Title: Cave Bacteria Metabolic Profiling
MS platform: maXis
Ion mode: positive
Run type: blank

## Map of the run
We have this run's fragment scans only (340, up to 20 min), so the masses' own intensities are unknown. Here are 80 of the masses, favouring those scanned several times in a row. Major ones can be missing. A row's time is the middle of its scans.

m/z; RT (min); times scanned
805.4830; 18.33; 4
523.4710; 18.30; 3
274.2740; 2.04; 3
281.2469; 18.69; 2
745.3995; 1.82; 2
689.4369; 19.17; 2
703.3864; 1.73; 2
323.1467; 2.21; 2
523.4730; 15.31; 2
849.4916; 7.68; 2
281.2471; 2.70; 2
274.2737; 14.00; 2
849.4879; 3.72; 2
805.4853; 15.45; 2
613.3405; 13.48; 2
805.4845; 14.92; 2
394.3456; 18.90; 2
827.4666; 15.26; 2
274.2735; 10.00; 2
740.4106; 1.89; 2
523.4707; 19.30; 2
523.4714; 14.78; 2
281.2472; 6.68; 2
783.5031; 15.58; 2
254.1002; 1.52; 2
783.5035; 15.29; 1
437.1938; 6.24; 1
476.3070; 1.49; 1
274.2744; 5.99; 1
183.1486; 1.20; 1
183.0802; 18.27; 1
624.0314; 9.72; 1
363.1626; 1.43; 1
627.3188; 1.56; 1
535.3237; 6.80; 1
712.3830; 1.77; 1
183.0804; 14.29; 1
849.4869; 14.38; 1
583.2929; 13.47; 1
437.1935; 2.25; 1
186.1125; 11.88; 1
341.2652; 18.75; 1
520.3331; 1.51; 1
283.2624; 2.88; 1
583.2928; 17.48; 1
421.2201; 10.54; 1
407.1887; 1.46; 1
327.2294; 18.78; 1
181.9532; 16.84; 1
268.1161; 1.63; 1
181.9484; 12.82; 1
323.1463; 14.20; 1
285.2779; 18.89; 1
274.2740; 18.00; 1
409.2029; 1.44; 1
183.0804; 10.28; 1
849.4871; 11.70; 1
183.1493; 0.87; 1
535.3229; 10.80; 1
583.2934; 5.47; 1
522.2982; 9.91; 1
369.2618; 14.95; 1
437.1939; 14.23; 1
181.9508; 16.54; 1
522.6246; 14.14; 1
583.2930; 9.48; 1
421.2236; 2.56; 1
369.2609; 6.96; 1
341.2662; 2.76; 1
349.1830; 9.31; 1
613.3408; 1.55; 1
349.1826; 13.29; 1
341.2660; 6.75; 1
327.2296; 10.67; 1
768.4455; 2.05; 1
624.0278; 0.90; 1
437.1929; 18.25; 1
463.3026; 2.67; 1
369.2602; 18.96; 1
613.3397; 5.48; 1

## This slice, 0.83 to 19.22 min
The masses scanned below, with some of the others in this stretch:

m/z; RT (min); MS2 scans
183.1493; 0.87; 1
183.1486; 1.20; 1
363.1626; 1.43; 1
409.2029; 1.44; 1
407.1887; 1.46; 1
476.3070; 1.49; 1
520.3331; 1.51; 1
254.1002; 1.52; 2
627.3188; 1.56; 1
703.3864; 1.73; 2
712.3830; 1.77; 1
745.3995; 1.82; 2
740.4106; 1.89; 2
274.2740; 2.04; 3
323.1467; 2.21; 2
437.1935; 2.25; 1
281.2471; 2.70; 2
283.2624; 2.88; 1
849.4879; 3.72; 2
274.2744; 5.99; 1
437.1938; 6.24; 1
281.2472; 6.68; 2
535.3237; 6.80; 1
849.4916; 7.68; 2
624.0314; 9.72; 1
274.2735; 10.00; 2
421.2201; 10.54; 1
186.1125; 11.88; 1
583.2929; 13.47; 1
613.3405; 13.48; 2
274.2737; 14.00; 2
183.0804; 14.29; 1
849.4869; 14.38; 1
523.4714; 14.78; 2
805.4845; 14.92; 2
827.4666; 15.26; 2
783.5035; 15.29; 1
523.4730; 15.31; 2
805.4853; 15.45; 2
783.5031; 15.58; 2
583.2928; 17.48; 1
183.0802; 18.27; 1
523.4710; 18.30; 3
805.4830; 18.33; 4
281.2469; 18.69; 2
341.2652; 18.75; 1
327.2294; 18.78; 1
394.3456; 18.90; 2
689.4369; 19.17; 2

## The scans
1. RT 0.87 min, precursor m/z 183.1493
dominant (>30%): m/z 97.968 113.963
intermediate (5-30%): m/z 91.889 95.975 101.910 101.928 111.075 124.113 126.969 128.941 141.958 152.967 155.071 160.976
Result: By mass alone: 124.113 C8H14N+.

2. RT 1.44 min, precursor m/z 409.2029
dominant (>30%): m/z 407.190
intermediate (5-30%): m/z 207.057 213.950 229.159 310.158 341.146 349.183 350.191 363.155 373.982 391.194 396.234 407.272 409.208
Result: Losses from the precursor: H2O to 391.194, C2H4O2 to 349.183.

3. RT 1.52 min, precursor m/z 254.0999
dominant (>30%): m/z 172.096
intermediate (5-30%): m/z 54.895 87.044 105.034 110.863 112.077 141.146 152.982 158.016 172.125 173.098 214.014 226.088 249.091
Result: By mass alone: 87.044 C4H7O2+. Formula candidates: C12H16NO5+, score 0.11.

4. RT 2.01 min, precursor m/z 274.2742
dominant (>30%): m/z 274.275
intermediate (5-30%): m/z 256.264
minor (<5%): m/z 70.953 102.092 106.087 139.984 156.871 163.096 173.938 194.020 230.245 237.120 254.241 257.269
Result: Ion formula probably C16H36NO2+.
Assigned peaks:
  m/z 274.275 C16H36NO2+ precursor
  m/z 256.264 C16H34NO+ loss of H2O
  m/z 106.087 C4H12NO2+ loss of C12H24
  m/z 102.092 C5H12NO+ loss of C11H24O

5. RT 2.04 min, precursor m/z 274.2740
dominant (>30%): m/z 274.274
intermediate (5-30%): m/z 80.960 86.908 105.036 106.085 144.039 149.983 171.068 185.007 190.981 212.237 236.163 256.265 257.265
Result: Ion formula probably C16H36NO2+.

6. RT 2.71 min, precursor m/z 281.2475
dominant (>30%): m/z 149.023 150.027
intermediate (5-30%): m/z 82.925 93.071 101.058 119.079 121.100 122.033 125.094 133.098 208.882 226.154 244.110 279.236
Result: By mass alone: 93.071 C7H9+.

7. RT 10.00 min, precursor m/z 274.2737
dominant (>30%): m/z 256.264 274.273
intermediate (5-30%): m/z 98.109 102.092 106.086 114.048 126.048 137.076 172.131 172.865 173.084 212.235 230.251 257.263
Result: Ion formula probably C16H36NO2+.

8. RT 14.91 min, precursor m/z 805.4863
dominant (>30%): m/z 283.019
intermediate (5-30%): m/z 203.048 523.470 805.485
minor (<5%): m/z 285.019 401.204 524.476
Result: A weak lead: PI 30:0, C39H75O13P, [M+Na]+.

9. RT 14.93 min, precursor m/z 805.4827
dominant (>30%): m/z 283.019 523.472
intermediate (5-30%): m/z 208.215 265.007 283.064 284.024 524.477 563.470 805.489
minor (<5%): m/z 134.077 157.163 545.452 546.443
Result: Likely the lipid PI 30:0 (C39H75O13P, [M+Na]+).

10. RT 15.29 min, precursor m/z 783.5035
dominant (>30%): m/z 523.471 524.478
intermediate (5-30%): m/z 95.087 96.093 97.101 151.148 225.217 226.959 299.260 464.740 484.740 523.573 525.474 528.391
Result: Ion C39H76O13P+, likely [M+H]+ of C39H75O13P; structure open.
Assigned peaks:
  m/z 523.471 C33H63O4+
  m/z 299.260 C18H35O3+
  m/z 226.959 C4H4O9P+
  m/z 151.148 C11H19+
  m/z 97.101 C7H13+
  m/z 95.087 C7H11+

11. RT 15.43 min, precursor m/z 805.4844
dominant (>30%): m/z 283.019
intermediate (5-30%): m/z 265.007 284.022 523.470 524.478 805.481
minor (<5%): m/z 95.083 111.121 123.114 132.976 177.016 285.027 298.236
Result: A weak lead: PI 30:0, C39H75O13P, [M+Na]+.

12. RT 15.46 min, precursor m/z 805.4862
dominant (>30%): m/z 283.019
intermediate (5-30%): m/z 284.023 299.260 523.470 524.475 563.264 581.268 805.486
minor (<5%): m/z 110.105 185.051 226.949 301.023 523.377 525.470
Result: A weak lead: PI 30:0, C39H75O13P, [M+Na]+.
Assigned peaks:
  m/z 805.486 C39H75NaO13P+ precursor
  m/z 523.377 C27H56O7P+
  m/z 299.260 C18H35O3+

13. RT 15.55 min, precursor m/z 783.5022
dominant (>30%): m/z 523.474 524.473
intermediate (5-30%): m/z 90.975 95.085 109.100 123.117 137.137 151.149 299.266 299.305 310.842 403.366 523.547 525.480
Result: Ion C39H76O13P+, likely [M+H]+ of C39H75O13P; structure open. Likely class: Glycerophospholipids.
Assigned peaks:
  m/z 523.547 C35H71O2+
  m/z 523.474 C33H63O4+
  m/z 151.149 C11H19+
  m/z 123.117 C9H15+
  m/z 109.100 C8H13+
  m/z 95.085 C7H11+

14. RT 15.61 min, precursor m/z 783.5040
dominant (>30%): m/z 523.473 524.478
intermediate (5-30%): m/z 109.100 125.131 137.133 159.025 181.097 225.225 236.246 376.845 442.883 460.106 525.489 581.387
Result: Ion C39H76O13P+, likely [M+H]+ of C39H75O13P; structure open.
Assigned peaks:
  m/z 525.489 C33H65O4+
  m/z 523.473 C33H63O4+
  m/z 181.097 C7H18O3P+
  m/z 137.133 C10H17+
  m/z 125.131 C9H17+
  m/z 109.100 C8H13+

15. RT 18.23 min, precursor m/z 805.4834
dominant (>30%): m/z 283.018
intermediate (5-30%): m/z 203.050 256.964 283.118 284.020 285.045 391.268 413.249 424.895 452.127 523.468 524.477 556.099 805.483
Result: A weak lead: PI 30:0, C39H75O13P, [M+Na]+.

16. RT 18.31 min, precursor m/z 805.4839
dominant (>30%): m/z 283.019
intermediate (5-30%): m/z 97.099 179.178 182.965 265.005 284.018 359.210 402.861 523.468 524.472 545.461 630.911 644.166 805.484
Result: Ion C39H75NaO13P+, likely [M+Na]+ of C39H75O13P; structure open.
Assigned peaks:
  m/z 805.484 C39H75NaO13P+ precursor
  m/z 545.461 C35H61O4+
  m/z 182.965 CH5NaO7P+
  m/z 97.099 C7H13+

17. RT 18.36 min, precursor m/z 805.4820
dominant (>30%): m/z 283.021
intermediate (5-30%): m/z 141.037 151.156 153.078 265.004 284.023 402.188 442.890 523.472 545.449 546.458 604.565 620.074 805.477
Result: A weak lead: PI 30:0, C39H75O13P, [M+Na]+.

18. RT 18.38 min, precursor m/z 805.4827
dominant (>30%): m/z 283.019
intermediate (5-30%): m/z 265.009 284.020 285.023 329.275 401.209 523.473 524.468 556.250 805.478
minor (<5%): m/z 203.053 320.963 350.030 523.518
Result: Ion C39H75NaO13P+, likely [M+Na]+ of C39H75O13P; structure open.
Assigned peaks:
  m/z 805.478 C39H75NaO13P+ precursor
  m/z 203.053 C6H12NaO6+

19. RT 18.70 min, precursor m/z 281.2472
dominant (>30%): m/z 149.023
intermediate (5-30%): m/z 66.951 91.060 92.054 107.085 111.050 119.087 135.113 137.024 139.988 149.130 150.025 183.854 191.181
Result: Ion formula probably C18H33O2+. Some main peaks are unassigned, so the spectrum may be mixed.

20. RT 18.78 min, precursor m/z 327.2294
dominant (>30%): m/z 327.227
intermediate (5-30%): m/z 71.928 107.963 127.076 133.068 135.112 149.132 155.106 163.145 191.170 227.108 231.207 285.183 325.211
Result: Ion formula probably C20H32NaO2+. Another ion of the same compound would help confirm this.

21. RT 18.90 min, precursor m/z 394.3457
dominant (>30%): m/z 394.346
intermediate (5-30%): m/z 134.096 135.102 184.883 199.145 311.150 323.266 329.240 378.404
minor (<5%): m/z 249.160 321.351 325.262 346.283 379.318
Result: Ion formula probably C28H44N+. A better scan would help confirm this.

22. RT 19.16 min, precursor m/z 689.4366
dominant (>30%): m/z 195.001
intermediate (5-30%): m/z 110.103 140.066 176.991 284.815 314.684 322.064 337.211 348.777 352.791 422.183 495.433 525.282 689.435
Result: Ion formula probably C34H67NaO10P+.

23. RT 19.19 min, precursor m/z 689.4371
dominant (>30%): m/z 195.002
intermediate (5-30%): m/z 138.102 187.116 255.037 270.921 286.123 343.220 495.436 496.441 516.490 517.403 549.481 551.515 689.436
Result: Ion formula probably C34H67NaO10P+.

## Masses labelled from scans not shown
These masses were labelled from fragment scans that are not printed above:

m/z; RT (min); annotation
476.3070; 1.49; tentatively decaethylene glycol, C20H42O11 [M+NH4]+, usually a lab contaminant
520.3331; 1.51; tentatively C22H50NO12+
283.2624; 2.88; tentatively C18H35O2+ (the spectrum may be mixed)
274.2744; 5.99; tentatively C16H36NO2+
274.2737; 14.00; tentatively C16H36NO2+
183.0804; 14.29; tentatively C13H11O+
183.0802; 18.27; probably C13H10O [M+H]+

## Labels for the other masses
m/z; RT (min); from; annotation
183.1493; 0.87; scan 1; unknown
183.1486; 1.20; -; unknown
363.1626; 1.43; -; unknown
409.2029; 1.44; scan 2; unknown
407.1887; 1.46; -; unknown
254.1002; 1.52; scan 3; unknown
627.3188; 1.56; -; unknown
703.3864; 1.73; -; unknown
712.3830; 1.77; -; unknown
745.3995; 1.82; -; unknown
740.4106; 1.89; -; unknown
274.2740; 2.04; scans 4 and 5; tentatively C16H36NO2+
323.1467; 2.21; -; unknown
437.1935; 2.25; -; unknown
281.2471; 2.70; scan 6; unknown
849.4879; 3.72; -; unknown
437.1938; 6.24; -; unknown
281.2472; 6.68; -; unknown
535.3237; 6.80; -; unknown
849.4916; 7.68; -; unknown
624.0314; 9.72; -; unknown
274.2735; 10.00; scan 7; tentatively C16H36NO2+
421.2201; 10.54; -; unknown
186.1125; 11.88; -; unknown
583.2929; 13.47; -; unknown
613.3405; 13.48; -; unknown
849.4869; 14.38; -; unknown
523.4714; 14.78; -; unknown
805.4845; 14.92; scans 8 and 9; likely PI 30:0, C39H75O13P [M+Na]+
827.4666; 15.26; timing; probably [M+2Na-H]+ of the molecule that gives 783.5035 (C39H75O13P)
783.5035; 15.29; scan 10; probably C39H75O13P [M+H]+
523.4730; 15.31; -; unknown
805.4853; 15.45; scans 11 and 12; tentatively PI 30:0, C39H75O13P [M+Na]+
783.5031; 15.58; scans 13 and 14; probably C39H75O13P [M+H]+
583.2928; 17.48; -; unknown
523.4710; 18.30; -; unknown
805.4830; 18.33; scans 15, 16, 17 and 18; tentatively PI 30:0, C39H75O13P [M+Na]+
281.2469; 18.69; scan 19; tentatively C18H33O2+ (the spectrum may be mixed)
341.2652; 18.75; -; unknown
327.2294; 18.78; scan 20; tentatively C20H32NaO2+
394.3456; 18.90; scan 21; tentatively C28H44N+
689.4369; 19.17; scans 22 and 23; tentatively C34H67NaO10P+

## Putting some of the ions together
- At 15.29 min, 2 masses probably come from one molecule, C39H75O13P: 783.5035 [M+H]+ and 827.4666 [M+2Na-H]+.